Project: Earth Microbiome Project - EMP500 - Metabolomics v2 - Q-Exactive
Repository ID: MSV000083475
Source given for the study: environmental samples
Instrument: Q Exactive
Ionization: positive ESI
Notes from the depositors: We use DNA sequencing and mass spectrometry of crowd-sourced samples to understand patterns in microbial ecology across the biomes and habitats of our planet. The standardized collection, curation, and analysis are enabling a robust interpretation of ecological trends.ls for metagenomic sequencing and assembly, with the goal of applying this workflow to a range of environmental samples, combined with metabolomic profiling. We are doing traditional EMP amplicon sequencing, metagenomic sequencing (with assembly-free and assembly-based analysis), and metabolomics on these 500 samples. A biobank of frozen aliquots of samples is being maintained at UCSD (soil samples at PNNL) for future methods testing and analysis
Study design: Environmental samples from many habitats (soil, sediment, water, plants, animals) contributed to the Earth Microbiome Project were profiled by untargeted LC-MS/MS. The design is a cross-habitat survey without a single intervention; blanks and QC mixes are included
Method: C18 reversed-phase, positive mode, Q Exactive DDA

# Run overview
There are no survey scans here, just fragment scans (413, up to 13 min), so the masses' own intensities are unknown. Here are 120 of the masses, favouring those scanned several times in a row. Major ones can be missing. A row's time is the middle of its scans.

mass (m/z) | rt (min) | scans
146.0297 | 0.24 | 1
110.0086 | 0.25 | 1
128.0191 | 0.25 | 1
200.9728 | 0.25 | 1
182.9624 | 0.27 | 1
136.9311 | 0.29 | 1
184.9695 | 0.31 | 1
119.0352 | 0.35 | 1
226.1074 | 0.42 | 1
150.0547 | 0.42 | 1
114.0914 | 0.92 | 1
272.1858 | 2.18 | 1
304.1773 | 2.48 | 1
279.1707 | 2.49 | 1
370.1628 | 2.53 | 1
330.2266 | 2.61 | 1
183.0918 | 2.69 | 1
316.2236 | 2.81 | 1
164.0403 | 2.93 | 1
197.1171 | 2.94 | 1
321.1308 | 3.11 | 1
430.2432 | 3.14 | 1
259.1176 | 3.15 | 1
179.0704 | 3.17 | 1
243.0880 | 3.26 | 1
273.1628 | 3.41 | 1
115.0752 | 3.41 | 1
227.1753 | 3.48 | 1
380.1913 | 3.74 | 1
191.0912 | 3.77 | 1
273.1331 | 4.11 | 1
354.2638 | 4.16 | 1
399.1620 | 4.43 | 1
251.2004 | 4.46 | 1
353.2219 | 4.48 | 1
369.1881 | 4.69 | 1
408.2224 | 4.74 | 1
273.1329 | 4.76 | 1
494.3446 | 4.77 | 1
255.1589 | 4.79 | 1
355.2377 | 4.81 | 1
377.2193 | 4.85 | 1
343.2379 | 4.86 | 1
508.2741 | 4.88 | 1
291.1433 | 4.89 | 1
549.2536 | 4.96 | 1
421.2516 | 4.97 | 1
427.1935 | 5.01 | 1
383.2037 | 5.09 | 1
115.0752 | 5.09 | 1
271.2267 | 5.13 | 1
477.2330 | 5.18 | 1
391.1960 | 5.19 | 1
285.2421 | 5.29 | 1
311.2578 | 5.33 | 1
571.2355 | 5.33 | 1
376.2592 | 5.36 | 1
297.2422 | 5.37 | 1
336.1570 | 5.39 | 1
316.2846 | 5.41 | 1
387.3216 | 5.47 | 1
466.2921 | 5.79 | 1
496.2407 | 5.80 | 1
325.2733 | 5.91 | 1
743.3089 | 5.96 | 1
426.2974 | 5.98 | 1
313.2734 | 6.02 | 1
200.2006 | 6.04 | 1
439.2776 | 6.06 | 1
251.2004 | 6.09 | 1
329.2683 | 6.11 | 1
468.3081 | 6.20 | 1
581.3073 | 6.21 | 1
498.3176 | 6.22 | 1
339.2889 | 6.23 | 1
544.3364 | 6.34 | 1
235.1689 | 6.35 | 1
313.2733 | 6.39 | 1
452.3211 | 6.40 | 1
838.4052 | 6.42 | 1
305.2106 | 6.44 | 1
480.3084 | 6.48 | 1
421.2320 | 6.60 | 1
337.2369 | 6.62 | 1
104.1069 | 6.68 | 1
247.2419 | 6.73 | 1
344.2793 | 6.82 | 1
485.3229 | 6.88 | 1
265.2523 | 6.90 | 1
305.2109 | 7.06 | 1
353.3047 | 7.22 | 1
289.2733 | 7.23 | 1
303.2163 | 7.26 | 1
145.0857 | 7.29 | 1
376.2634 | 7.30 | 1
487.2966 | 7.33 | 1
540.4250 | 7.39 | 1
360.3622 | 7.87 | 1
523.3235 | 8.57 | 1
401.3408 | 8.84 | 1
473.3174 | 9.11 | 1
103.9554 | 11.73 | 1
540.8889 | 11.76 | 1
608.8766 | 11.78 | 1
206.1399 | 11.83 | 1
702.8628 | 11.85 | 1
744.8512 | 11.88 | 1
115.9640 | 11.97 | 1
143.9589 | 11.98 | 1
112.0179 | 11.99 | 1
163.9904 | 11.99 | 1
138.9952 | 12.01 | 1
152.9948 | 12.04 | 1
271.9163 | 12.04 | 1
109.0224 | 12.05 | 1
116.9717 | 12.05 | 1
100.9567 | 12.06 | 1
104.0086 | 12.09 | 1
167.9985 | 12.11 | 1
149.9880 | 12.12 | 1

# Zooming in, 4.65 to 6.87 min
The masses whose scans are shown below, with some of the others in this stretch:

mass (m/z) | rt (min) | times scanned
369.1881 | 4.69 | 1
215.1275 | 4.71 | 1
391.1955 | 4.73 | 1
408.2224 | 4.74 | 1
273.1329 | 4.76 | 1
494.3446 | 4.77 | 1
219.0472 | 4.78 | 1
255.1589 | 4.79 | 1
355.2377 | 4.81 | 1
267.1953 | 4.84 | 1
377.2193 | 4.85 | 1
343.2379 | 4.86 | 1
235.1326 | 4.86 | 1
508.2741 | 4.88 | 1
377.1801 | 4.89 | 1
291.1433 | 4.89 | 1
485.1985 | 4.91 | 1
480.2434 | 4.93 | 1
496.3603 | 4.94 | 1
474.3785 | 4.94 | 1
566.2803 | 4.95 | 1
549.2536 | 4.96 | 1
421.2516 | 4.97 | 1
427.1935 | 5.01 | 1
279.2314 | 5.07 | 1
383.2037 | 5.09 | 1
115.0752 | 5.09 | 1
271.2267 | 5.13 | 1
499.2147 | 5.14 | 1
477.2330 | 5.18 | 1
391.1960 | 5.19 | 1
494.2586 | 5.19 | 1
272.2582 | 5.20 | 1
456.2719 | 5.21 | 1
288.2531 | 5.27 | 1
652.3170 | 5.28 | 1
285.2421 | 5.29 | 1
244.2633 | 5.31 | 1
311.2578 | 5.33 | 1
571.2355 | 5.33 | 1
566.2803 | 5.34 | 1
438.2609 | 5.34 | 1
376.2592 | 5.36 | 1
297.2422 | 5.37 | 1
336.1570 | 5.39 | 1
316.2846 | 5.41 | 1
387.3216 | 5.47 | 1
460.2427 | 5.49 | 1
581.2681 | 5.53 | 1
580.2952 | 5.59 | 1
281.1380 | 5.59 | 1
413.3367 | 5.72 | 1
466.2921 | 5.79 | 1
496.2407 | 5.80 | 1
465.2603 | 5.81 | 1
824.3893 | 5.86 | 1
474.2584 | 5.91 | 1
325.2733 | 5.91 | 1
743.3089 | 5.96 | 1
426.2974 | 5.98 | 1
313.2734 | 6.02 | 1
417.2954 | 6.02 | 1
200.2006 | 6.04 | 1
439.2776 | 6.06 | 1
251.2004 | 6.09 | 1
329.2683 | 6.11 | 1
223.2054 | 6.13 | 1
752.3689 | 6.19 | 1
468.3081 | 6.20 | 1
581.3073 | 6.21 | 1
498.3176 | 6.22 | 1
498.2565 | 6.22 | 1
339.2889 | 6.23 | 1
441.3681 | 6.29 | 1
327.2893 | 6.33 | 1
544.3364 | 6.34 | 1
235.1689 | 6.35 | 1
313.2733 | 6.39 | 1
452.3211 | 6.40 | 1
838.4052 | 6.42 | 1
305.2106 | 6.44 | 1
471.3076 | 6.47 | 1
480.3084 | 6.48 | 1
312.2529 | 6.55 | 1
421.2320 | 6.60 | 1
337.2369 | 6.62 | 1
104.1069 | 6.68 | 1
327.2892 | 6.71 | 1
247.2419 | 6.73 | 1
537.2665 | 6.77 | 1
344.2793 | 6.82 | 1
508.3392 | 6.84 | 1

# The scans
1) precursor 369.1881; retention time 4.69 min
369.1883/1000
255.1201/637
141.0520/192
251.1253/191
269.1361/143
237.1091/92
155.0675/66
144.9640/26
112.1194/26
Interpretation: Likely formula C17H30O7 ([M+Na]+, ion C17H30NaO7+).
Fragment ions:
141.0520: C5H10NaO3+
155.0675: C6H12NaO3+
237.1091: C11H18NaO4+
251.1253: C12H20NaO4+
255.1201: C11H20NaO5+
269.1361: C12H22NaO5+
369.1883: precursor

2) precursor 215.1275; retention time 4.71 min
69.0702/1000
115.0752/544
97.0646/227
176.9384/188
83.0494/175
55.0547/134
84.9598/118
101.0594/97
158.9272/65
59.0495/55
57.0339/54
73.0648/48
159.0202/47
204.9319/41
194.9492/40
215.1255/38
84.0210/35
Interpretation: Ion formula C11H19O4+; adduct and structure open.
Ranked candidates:
CC(CC(C)C(=O)O)OC(=O)C(C)C(C)O as [M+H-H2O]+: 7%
3,4,7,9-tetramethyl-1,5-dioxonane-2,6-dione, CC1CC(C)C(=O)OC(C)C(C)C(=O)O1 as [M+H]+: 6%
something else: 87%
Fragment ions:
55.0547: C4H7+
57.0339: C3H5O+
59.0495: C3H7O+
69.0702: C5H9+
73.0648: C4H9O+
83.0494: C5H7O+
97.0646: C6H9O+
101.0594: C5H9O2+
115.0752: C6H11O2+
215.1255: precursor

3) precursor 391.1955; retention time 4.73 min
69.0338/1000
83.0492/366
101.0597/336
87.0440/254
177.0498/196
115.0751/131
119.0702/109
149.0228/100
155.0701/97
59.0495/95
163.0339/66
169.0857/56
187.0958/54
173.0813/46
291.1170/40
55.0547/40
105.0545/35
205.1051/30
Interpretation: Likely formula C18H30O9 ([M+H]+, ion C18H31O9+). Class: Carboxylic acids and derivatives.
Fragment ions:
59.0495: C3H7O+
69.0338: C4H5O+
83.0492: C5H7O+
87.0440: C4H7O2+
101.0597: C5H9O2+
115.0751: C6H11O2+
119.0702: C5H11O3+
149.0228: C8H5O3+
155.0701: C8H11O3+
169.0857: C9H13O3+
173.0813: C8H13O4+
187.0958: C9H15O4+

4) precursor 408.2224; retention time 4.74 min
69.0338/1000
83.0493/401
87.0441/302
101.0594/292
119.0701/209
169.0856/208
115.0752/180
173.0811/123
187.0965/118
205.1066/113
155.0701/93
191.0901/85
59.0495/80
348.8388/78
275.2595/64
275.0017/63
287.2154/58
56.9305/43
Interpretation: Elutes with scan 3, and together they fit one molecule, C18H30O9, as [M+H]+ there and [M+NH4]+ here. The ion is then C18H34NO9+.
Fragment ions:
59.0495: C3H7O+
69.0338: C4H5O+
83.0493: C5H7O+
87.0441: C4H7O2+
101.0594: C5H9O2+
115.0752: C6H11O2+
119.0701: C5H11O3+
155.0701: C8H11O3+
169.0856: C9H13O3+
173.0811: C8H13O4+
187.0965: C9H15O4+
205.1066: C9H17O5+

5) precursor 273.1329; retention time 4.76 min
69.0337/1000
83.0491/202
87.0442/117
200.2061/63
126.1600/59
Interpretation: Likely formula C13H20O6 ([M+H]+, ion C13H21O6+).
Ranked candidates for C13H20O6 [M+H]+:
CC1CCC(=O)OC(C)CC(=O)OC(C)CC(=O)O1 (in silico): 15%
CC1CC(=O)OC(CCCC2OC(=O)CC(C)O2)O1: 11%
CCC1CC(=O)OC(C)CC(=O)OC(C)CC(=O)O1: 5%
C=C(C)C(=O)OCC(CO)(CO)COC(=O)C(=C)C: 4%
something else: 65%
Fragment ions:
69.0337: C4H5O+
83.0491: C5H7O+
87.0442: C4H7O2+

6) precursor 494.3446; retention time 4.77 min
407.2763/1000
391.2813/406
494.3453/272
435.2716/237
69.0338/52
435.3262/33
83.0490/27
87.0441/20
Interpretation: Precursor loses C3H9N to 435.2716. Small ions: 69.0338 C4H5O+. Formula candidates: C26H49NNaO6+, score 0.22. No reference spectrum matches.

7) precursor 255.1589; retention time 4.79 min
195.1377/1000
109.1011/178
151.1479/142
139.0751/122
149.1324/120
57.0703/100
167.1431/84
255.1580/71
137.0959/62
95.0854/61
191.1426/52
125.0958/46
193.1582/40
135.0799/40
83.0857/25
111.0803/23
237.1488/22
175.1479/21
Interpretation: Ion formula C14H23O4+; adduct and structure open.
Fragment ions:
57.0703: C4H9+
95.0854: C7H11+
109.1011: C8H13+
125.0958: C8H13O+
135.0799: C9H11O+
137.0959: C9H13O+
139.0751: C8H11O2+
149.1324: C11H17+
151.1479: C11H19+
167.1431: C11H19O+ loss of C3H4O3
191.1426: C13H19O+ loss of CH2O2 + H2O
193.1582: C13H21O+ loss of CH2O3
195.1377: C12H19O2+ loss of C2H4O2
255.1580: precursor

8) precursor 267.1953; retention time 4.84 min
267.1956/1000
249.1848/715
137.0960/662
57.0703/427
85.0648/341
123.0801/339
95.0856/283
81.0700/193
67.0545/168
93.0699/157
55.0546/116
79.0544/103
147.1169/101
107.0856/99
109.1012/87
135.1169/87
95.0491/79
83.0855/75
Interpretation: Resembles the [M+H-2H2O]+ spectrum of FA 18:2;O3 (m/z 293.2111); the precursor differs by -C2H2. (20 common, 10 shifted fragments) That gives C16H27O3+. Treat the relationship as a lead only.
Fragment ions:
55.0546: C4H7+
57.0703: C4H9+
67.0545: C5H7+
79.0544: C6H7+
81.0700: C6H9+
83.0855: C6H11+
93.0699: C7H9+
95.0491: C6H7O+
95.0856: C7H11+
107.0856: C8H11+
109.1012: C8H13+
123.0801: C8H11O+
135.1169: C10H15+
137.0960: C9H13O+
147.1169: C11H15+
249.1848: C16H25O2+ loss of H2O
267.1956: precursor

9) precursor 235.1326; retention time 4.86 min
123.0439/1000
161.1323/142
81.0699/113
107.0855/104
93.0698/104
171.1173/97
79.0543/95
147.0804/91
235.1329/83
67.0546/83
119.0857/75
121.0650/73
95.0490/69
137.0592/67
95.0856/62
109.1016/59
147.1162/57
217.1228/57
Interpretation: Ion formula C14H19O3+; adduct and structure open.
Fragment ions:
67.0546: C5H7+
79.0543: C6H7+
81.0699: C6H9+
93.0698: C7H9+
95.0490: C6H7O+
95.0856: C7H11+
107.0855: C8H11+
109.1016: C8H13+
119.0857: C9H11+
121.0650: C8H9O+
123.0439: C7H7O2+
137.0592: C8H9O2+ loss of C6H10O
147.0804: C10H11O+ loss of C4H8O2
147.1162: C11H15+ loss of C3H4O3
161.1323: C12H17+ loss of C2H2O3
171.1173: C13H15+ loss of CH2O2 + H2O
217.1228: C14H17O2+ loss of H2O
235.1329: precursor

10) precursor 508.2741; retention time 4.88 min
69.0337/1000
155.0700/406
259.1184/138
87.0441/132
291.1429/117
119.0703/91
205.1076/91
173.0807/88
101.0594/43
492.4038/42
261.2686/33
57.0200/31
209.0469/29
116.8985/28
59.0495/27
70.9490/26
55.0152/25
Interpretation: Ion formula probably C23H42NO11+.
Ranked candidates for C23H38O11 [M+NH4]+:
CCOC(=O)CC(C)OC(=O)CC(C)OC(=O)CC(C)OC(=O)CC(C)OC(=O)CC(C)OC (in silico): 13%
something else: 87%
Fragment ions:
69.0337: C4H5O+
87.0441: C4H7O2+
101.0594: C5H9O2+
119.0703: C5H11O3+
155.0700: C8H11O3+
173.0807: C8H13O4+
205.1076: C9H17O5+
259.1184: C12H19O6+
291.1429: C13H23O7+

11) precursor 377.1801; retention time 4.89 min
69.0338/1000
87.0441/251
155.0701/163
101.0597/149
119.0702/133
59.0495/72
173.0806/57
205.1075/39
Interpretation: Ion formula C17H29O9+; adduct and structure open. Class: Carboxylic acids and derivatives.
Fragment ions:
59.0495: C3H7O+
69.0338: C4H5O+
87.0441: C4H7O2+
101.0597: C5H9O2+
119.0702: C5H11O3+
155.0701: C8H11O3+
173.0806: C8H13O4+

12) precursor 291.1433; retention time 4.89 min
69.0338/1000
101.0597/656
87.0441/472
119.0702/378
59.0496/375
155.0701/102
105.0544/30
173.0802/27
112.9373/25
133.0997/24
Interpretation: Likely formula C13H22O7 ([M+H]+, ion C13H23O7+). Class: Carboxylic acids and derivatives.
Ranked candidates for C13H22O7 [M+H]+:
COC(=O)CC(C)OC(=O)CC(C)OC(=O)CC(C)O: 33%
3-[3-(4-hydroxybutanoyloxy)pentanoyloxy]butanoic acid, CCC(CC(=O)OC(C)CC(=O)O)OC(=O)CCCO: 4%
something else: 63%
Fragment ions:
59.0496: C3H7O+
69.0338: C4H5O+
87.0441: C4H7O2+
101.0597: C5H9O2+
119.0702: C5H11O3+
155.0701: C8H11O3+

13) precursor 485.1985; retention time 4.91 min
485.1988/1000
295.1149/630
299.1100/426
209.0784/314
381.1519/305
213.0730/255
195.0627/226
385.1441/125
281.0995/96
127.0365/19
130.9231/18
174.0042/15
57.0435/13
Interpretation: Likely formula C21H34O11 ([M+Na]+, ion C21H34NaO11+). Class: Carboxylic acids and derivatives.
Ranked candidates for C21H34O11 [M+Na]+:
COC(=O)CC(C)OC(=O)CC(C)OC(=O)CC(C)OC(=O)CC(C)OC(=O)CC(C)O (in silico): 23%
something else: 77%
Fragment ions:
195.0627: C8H12NaO4+
209.0784: C9H14NaO4+
213.0730: C8H14NaO5+
281.0995: C12H18NaO6+
295.1149: C13H20NaO6+
299.1100: C12H20NaO7+
381.1519: C17H26NaO8+
485.1988: precursor

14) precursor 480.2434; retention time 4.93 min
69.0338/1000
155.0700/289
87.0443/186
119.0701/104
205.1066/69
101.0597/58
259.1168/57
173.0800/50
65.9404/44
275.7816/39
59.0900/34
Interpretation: Elutes with scan 13, and together they fit one molecule, C21H34O11, as [M+Na]+ there and [M+NH4]+ here. That would make the ion C21H38NO11+.
Ranked candidates for C21H34O11 [M+NH4]+:
COC(=O)CC(C)OC(=O)CC(C)OC(=O)CC(C)OC(=O)CC(C)OC(=O)CC(C)O (in silico): 20%
something else: 80%
Fragment ions:
69.0338: C4H5O+
87.0443: C4H7O2+
101.0597: C5H9O2+
119.0701: C5H11O3+
155.0700: C8H11O3+
173.0800: C8H13O4+
205.1066: C9H17O5+
259.1168: C12H19O6+

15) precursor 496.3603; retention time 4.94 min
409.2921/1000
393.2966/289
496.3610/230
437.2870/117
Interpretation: Precursor loses C3H9N to 437.2870. Formula candidates: C26H51NNaO6+, score 0.15. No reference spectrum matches.

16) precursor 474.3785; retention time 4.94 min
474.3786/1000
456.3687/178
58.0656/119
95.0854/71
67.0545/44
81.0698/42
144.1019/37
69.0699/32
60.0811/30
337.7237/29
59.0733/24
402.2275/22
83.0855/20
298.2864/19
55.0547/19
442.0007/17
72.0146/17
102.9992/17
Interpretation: Ion formula probably C26H52NO6+.
Fragment ions:
55.0547: C4H7+
58.0656: C3H8N+
60.0811: C3H10N+
67.0545: C5H7+
69.0699: C5H9+
81.0698: C6H9+
83.0855: C6H11+
95.0854: C7H11+
144.1019: C7H14NO2+
456.3687: C26H50NO5+ loss of H2O
474.3786: precursor

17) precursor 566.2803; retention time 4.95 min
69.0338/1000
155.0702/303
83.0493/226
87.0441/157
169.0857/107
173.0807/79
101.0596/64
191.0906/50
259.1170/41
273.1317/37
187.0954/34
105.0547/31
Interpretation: Likely formula C25H40O13 ([M+NH4]+, ion C25H44NO13+). Class: Carboxylic acids and derivatives.
Ranked candidates for C25H40O13 [M+NH4]+:
COC(=O)CC(C)OC(=O)CC(C)OC(=O)CC(C)OC(=O)CC(C)OC(=O)CC(C)OC(=O)CC(C)O (in silico): 20%
something else: 80%
Fragment ions:
69.0338: C4H5O+
83.0493: C5H7O+
87.0441: C4H7O2+
101.0596: C5H9O2+
155.0702: C8H11O3+
169.0857: C9H13O3+
173.0807: C8H13O4+
191.0906: C8H15O5+
259.1170: C12H19O6+

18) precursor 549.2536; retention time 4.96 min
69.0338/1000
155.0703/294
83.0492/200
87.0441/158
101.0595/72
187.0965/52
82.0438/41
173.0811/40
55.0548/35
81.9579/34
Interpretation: Elutes with scan 17, and the two masses fit one molecule, C25H40O13, as [M+NH4]+ there and [M+H]+ here. That would make the ion C25H41O13+.
Fragment ions:
69.0338: C4H5O+
83.0492: C5H7O+
87.0441: C4H7O2+
101.0595: C5H9O2+
155.0703: C8H11O3+
187.0965: C9H15O4+

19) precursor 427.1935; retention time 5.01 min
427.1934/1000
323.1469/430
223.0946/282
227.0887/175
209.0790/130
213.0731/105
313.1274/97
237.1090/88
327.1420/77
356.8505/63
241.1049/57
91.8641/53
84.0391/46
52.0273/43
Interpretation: Likely formula C19H32O9 ([M+Na]+, ion C19H32NaO9+).
Fragment ions:
209.0790: C9H14NaO4+
213.0731: C8H14NaO5+
223.0946: C10H16NaO4+
227.0887: C9H16NaO5+
237.1090: C11H18NaO4+
241.1049: C10H18NaO5+
313.1274: C15H21O7+
323.1469: C15H24NaO6+
327.1420: C14H24NaO7+
427.1934: precursor

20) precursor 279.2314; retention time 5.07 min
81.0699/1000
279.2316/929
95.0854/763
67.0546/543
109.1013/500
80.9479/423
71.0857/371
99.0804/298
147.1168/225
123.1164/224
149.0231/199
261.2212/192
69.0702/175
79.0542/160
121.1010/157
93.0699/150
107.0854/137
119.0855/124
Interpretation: Ion formula C18H31O2+; adduct and structure open. Class: Fatty Acyls.
Fragment ions:
67.0546: C5H7+
69.0702: C5H9+
71.0857: C5H11+
79.0542: C6H7+
81.0699: C6H9+
93.0699: C7H9+
95.0854: C7H11+
99.0804: C6H11O+
107.0854: C8H11+
109.1013: C8H13+
119.0855: C9H11+
121.1010: C9H13+
123.1164: C9H15+
147.1168: C11H15+
261.2212: C18H29O+ loss of H2O
279.2316: precursor

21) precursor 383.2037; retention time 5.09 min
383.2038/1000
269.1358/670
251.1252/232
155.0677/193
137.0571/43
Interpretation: Likely formula C18H32O7 ([M+Na]+, ion C18H32NaO7+).
Ranked candidates for C18H32O7 [M+Na]+:
CC1OC(OC2CCC(OC3CCC(O)OC3C)OC2C)CCC1O: 5%
Stagonosporaic acid B, CCC(C)C(O)C(=O)OC(C(=O)OC(C(=O)O)C(C)CC)C(C)CC: 4%
CCCC(O)CC(=O)OC(CCC)CC(=O)OC(CCC)CC(=O)O (in silico): 4%
something else: 87%
Fragment ions:
137.0571: C6H10NaO2+
155.0677: C6H12NaO3+
251.1252: C12H20NaO4+
269.1358: C12H22NaO5+
383.2038: precursor

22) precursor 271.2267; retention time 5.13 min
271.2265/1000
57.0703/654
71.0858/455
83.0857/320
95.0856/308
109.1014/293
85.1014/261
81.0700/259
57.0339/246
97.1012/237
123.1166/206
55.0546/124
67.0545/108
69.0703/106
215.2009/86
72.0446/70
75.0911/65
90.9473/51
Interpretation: Ion formula C16H31O3+; adduct and structure open. Class: Glycerolipids.
Fragment ions:
55.0546: C4H7+
57.0339: C3H5O+
57.0703: C4H9+
67.0545: C5H7+
69.0703: C5H9+
71.0858: C5H11+
81.0700: C6H9+
83.0857: C6H11+
85.1014: C6H13+
95.0856: C7H11+
97.1012: C7H13+
109.1014: C8H13+
123.1166: C9H15+
215.2009: C13H27O2+ loss of C3H4O
271.2265: precursor

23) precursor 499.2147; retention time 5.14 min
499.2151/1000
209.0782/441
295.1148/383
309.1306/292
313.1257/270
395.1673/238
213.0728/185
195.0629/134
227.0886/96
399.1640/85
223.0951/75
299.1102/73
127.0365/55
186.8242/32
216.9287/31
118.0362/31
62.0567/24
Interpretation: Likely formula C22H36O11 ([M+Na]+, ion C22H36NaO11+).
Fragment ions:
127.0365: C4H8NaO3+
195.0629: C8H12NaO4+
209.0782: C9H14NaO4+
213.0728: C8H14NaO5+
227.0886: C9H16NaO5+
295.1148: C13H20NaO6+
299.1102: C12H20NaO7+
309.1306: C14H22NaO6+
313.1257: C13H22NaO7+
395.1673: C18H28NaO8+
399.1640: C19H27O9+
499.2151: precursor

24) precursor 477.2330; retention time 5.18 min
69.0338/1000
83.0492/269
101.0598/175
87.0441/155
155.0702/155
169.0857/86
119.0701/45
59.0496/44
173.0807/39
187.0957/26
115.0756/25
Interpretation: Appears at about the same time as scan 23, and together they fit one molecule, C22H36O11, as [M+Na]+ there and [M+H]+ here. The ion is then C22H37O11+.
Fragment ions:
59.0496: C3H7O+
69.0338: C4H5O+
83.0492: C5H7O+
87.0441: C4H7O2+
101.0598: C5H9O2+
119.0701: C5H11O3+
155.0702: C8H11O3+
169.0857: C9H13O3+

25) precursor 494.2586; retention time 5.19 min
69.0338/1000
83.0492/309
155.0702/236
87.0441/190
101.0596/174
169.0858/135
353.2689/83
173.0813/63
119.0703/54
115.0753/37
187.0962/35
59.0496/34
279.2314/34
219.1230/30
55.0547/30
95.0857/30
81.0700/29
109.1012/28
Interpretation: Appears at about the same time as scan 23, and together they fit one molecule, C22H36O11, as [M+Na]+ there and [M+NH4]+ here. The ion is then C22H40NO11+.
Fragment ions:
69.0338: C4H5O+
83.0492: C5H7O+
87.0441: C4H7O2+
101.0596: C5H9O2+
119.0703: C5H11O3+
155.0702: C8H11O3+
169.0858: C9H13O3+
173.0813: C8H13O4+
353.2689: C21H37O4+

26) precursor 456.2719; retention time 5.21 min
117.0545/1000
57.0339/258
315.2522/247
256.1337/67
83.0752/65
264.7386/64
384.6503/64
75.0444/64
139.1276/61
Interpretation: Precursor loses C2H8NO4P to 315.2522. Formula candidates: C20H43NO8P+, score 0.57; C25H39NNaO5+, score 0.08. The first would be C20H42NO8P as [M+H]+. If C20H43NO8P+: fragment formulas: 315.2522 C18H35O4+, 117.0545 C5H9O3+, 75.0444 C3H7O2+, 57.0339 C3H5O+. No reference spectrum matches.

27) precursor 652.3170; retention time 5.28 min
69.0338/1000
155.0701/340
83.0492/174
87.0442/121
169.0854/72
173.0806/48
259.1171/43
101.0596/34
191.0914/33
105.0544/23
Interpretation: Likely formula C29H46O15 ([M+NH4]+, ion C29H50NO15+). Class: Carboxylic acids and derivatives.
Ranked candidates for C29H46O15 [M+NH4]+:
COC(=O)CC(C)OC(=O)CC(C)OC(=O)CC(C)OC(=O)CC(C)OC(=O)CC(C)OC(=O)CC(C)OC(=O)CC(C)O (in silico): 17%
something else: 83%
Fragment ions:
69.0338: C4H5O+
83.0492: C5H7O+
87.0442: C4H7O2+
155.0701: C8H11O3+
169.0854: C9H13O3+
173.0806: C8H13O4+
259.1171: C12H19O6+

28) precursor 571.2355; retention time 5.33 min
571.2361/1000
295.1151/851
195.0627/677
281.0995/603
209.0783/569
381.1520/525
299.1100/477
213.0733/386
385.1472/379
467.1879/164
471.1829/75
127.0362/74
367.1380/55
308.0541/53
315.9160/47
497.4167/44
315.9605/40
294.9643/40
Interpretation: Likely formula C25H40O13 ([M+Na]+, ion C25H40NaO13+). Class: Carboxylic acids and derivatives.
Ranked candidates for C25H40O13 [M+Na]+:
COC(=O)CC(C)OC(=O)CC(C)OC(=O)CC(C)OC(=O)CC(C)OC(=O)CC(C)OC(=O)CC(C)O (in silico): 18%
CCC(O)C(=O)OC(CC)C(=O)OC(CC)C(=O)OC(CC)C(=O)OC(CC)C(=O)OC(CC)C(=O)OC: 4%
something else: 78%
Fragment ions:
127.0362: C4H8NaO3+
195.0627: C8H12NaO4+
209.0783: C9H14NaO4+
213.0733: C8H14NaO5+
281.0995: C12H18NaO6+
295.1151: C13H20NaO6+
299.1100: C12H20NaO7+
367.1380: C18H23O8+
381.1520: C17H26NaO8+
385.1472: C16H26NaO9+
467.1879: C21H32NaO10+
471.1829: C20H32NaO11+
571.2361: precursor

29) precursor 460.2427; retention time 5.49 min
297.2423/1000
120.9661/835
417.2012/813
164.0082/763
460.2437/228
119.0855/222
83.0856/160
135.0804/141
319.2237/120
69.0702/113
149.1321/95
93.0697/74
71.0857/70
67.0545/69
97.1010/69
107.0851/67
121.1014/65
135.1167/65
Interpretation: Lipid LPE 15:1 (C20H40NO7P, [M+Na]+); chains and positions are not fixed.
Fragment ions:
67.0545: C5H7+
69.0702: C5H9+
71.0857: C5H11+
83.0856: C6H11+
93.0697: C7H9+
97.1010: C7H13+
107.0851: C8H11+
119.0855: C9H11+
121.1014: C9H13+
135.0804: C9H11O+
135.1167: C10H15+
149.1321: C11H17+
164.0082: C2H8NNaO4P+
297.2423: C18H33O3+
319.2237: C18H32NaO3+
417.2012: C18H35NaO7P+ loss of C2H5N
460.2437: precursor

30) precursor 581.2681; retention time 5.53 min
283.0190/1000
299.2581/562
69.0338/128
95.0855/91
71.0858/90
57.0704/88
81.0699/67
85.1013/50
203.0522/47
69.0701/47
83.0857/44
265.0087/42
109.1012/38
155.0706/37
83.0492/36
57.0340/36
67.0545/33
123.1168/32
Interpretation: Tentatively the lipid LPI 15:0 (C24H47O12P, [M+Na]+). This scan alone may not settle the call.
Fragment ions:
57.0704: C4H9+
69.0338: C4H5O+
69.0701: C5H9+
71.0858: C5H11+
81.0699: C6H9+
83.0857: C6H11+
85.1013: C6H13+
95.0855: C7H11+
203.0522: C6H12NaO6+
265.0087: C6H11NaO8P+
283.0190: C6H13NaO9P+
299.2581: C18H35O3+

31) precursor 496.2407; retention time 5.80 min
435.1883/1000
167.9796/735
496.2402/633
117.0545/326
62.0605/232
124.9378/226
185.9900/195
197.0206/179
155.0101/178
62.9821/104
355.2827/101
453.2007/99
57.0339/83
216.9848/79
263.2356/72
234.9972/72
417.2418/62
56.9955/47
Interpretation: Small ions: 117.0545 C5H9O3+, 62.0605 C2H8NO+, 57.0339 C3H5O+. No confident formula. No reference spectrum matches.

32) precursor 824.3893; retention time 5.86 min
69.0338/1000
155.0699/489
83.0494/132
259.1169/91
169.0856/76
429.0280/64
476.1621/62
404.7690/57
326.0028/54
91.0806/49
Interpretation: Small ions: 155.0699 C8H11O3+, 83.0494 C5H7O+, 69.0338 C4H5O+. No confident formula. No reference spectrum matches.

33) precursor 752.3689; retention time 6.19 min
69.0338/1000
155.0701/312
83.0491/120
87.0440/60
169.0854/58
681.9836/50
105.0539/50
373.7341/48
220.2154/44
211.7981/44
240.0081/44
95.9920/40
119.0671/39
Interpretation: Likely formula C34H54O17 ([M+NH4]+, ion C34H58NO17+).
Ranked candidates for C34H54O17 [M+NH4]+:
CCOC(=O)CC(C)OC(=O)CC(C)OC(=O)CC(C)OC(=O)CC(C)OC(=O)CC(C)OC(=O)CC(C)OC(=O)CC(C)OC(=O)CC(C)O (in silico): 21%
something else: 79%
Fragment ions:
69.0338: C4H5O+
83.0491: C5H7O+
87.0440: C4H7O2+
105.0539: C4H9O3+
155.0701: C8H11O3+
169.0854: C9H13O3+

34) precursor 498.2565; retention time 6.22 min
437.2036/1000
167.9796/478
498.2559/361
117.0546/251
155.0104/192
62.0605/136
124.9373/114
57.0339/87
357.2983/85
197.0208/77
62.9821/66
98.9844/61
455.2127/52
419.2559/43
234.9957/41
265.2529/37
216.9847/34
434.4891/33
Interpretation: Small ions: 117.0546 C5H9O3+, 62.0605 C2H8NO+, 57.0339 C3H5O+. No confident formula. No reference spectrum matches.

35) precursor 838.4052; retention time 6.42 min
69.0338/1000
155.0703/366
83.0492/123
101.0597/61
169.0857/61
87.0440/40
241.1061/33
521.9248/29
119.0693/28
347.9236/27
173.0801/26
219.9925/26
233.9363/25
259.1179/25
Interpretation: Likely formula C38H60O19 ([M+NH4]+, ion C38H64NO19+).
Ranked candidates for C38H60O19 [M+NH4]+:
CCOC(=O)CC(C)OC(=O)CC(C)OC(=O)CC(C)OC(=O)CC(C)OC(=O)CC(C)OC(=O)CC(C)OC(=O)CC(C)OC(=O)CC(C)OC(=O)CC(C)O (in silico): 15%
something else: 85%
Fragment ions:
69.0338: C4H5O+
83.0492: C5H7O+
87.0440: C4H7O2+
101.0597: C5H9O2+
155.0703: C8H11O3+
169.0857: C9H13O3+

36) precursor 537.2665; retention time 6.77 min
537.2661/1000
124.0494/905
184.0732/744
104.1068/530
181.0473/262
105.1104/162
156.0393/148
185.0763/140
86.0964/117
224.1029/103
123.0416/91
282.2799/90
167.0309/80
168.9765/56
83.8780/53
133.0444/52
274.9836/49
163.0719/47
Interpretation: Small ions: 104.1068 C5H14NO+, 86.0964 C5H12N+. Commonly read as 104.1068 (choline), though other structures fit. No confident formula. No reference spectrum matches.

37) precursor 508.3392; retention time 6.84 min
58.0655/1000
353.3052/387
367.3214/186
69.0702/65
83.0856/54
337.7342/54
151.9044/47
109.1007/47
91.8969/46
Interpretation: Precursor loses C2H8NO4P to 367.3214. Formula candidates: C25H51NO7P+, score 0.74. The first would be C25H50NO7P as [M+H]+. If C25H51NO7P+: assigned product ions: 367.3214 C23H43O3+, 353.3052 C22H41O3+, 109.1007 C8H13+, 83.0856 C6H11+, 69.0702 C5H9+, 58.0655 C3H8N+. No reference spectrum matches.

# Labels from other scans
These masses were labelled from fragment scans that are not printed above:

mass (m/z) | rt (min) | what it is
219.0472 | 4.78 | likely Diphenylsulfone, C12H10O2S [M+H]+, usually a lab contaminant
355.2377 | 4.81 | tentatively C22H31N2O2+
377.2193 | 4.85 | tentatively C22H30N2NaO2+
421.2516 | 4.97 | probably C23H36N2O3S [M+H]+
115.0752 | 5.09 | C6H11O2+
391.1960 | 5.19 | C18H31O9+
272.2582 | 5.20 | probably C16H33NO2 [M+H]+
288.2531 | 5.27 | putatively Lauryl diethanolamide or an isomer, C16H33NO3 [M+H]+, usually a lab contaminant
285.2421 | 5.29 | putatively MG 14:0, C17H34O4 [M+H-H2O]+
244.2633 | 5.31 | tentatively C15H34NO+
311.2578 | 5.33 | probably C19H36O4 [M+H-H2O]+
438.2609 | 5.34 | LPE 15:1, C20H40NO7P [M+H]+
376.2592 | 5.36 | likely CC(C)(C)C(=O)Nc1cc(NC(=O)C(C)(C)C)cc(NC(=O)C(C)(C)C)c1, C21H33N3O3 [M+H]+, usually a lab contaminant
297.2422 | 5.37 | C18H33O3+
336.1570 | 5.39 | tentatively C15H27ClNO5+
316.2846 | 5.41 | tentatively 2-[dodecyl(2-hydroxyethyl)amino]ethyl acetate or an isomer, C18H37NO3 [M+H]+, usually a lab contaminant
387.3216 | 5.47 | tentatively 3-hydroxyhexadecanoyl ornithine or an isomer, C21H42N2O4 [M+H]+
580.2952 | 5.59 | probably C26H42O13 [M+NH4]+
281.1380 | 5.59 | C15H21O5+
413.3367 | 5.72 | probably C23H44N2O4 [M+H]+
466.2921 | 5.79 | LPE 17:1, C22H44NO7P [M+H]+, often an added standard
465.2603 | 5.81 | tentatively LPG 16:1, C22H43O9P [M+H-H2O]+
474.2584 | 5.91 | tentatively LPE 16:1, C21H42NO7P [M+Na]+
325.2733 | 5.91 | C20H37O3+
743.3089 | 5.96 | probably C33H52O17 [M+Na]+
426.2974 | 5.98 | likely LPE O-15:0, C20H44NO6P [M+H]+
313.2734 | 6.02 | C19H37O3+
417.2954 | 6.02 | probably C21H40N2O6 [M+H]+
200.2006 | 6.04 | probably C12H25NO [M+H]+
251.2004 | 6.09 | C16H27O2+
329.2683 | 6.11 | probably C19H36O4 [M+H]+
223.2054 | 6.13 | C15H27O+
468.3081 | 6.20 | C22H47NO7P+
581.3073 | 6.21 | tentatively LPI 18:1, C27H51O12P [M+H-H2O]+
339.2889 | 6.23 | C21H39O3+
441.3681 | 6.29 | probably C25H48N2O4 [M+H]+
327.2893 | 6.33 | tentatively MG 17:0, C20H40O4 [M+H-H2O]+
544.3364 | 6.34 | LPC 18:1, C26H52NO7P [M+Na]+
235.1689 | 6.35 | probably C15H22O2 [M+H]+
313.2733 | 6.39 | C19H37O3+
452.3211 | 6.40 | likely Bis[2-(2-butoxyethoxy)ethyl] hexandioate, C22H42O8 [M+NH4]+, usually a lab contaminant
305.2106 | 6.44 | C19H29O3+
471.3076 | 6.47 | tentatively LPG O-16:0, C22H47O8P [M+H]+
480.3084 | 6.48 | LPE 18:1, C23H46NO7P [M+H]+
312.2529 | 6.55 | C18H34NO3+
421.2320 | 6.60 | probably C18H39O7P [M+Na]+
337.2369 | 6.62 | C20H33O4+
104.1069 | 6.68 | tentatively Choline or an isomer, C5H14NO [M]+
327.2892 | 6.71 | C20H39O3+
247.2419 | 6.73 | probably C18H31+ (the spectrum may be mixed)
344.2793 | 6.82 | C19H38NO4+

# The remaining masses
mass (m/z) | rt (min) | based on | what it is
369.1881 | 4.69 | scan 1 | probably C17H30O7 [M+Na]+
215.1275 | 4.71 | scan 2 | C11H19O4+
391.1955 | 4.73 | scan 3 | probably C18H30O9 [M+H]+
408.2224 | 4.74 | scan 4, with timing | probably [M+NH4]+ of the molecule that gives 391.1955 (C18H30O9)
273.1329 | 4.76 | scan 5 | probably C13H20O6 [M+H]+
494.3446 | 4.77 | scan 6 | unlabelled
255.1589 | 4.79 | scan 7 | C14H23O4+
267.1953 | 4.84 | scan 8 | C16H27O3+
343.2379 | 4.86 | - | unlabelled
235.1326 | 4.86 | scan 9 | C14H19O3+
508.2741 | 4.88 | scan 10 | tentatively C23H42NO11+
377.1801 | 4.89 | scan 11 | C17H29O9+
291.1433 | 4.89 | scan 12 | probably C13H22O7 [M+H]+
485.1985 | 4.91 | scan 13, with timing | probably [M+Na]+ of the molecule that gives 480.2434 (C21H34O11)
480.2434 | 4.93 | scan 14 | probably C21H34O11 [M+NH4]+
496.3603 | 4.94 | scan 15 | unlabelled
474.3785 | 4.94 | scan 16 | tentatively C26H52NO6+
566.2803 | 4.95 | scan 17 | probably C25H40O13 [M+NH4]+
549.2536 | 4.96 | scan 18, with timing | probably [M+H]+ of the molecule that gives 566.2803 (C25H40O13)
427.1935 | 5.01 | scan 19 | probably C19H32O9 [M+Na]+
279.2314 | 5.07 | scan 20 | C18H31O2+
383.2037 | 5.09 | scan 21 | probably C18H32O7 [M+Na]+
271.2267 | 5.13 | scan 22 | C16H31O3+
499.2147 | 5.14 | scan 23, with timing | probably [M+Na]+ of the molecule that gives 494.2586 (C22H36O11)
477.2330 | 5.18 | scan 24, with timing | probably [M+H]+ of the molecule that gives 494.2586 (C22H36O11)
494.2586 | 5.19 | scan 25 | probably C22H36O11 [M+NH4]+
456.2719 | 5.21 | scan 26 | unlabelled
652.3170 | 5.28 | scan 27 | probably C29H46O15 [M+NH4]+
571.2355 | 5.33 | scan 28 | probably C25H40O13 [M+Na]+
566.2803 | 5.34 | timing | probably [M+NH4]+ of the molecule that gives 571.2355 (C25H40O13)
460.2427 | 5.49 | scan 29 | LPE 15:1, C20H40NO7P [M+Na]+
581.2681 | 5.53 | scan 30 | tentatively LPI 15:0, C24H47O12P [M+Na]+
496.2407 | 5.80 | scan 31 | unlabelled
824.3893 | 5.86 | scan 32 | unlabelled
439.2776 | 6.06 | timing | probably [M+Na]+ of the molecule that gives 417.2954 (C21H40N2O6)
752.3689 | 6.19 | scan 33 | probably C34H54O17 [M+NH4]+
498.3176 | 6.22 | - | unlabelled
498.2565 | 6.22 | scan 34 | unlabelled
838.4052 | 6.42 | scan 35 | probably C38H60O19 [M+NH4]+
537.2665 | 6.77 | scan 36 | unlabelled
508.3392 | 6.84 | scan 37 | unlabelled

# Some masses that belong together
- At 4.73 min, 2 masses probably come from one molecule, C18H30O9: 391.1955 [M+H]+ and 408.2224 [M+NH4]+.
- At 4.93 min, 2 masses probably come from one molecule, C21H34O11: 480.2434 [M+NH4]+ and 485.1985 [M+Na]+.
- At 4.95 min, 2 masses probably come from one molecule, C25H40O13: 566.2803 [M+NH4]+ and 549.2536 [M+H]+.
- At 5.19 min, 3 masses probably come from one molecule, C22H36O11: 494.2586 [M+NH4]+, 477.2330 [M+H]+ and 499.2147 [M+Na]+.
- At 5.33 min, 2 masses probably come from one molecule, C25H40O13: 571.2355 [M+Na]+ and 566.2803 [M+NH4]+.
- At 6.02 min, 2 masses probably come from one molecule, C21H40N2O6: 417.2954 [M+H]+ and 439.2776 [M+Na]+.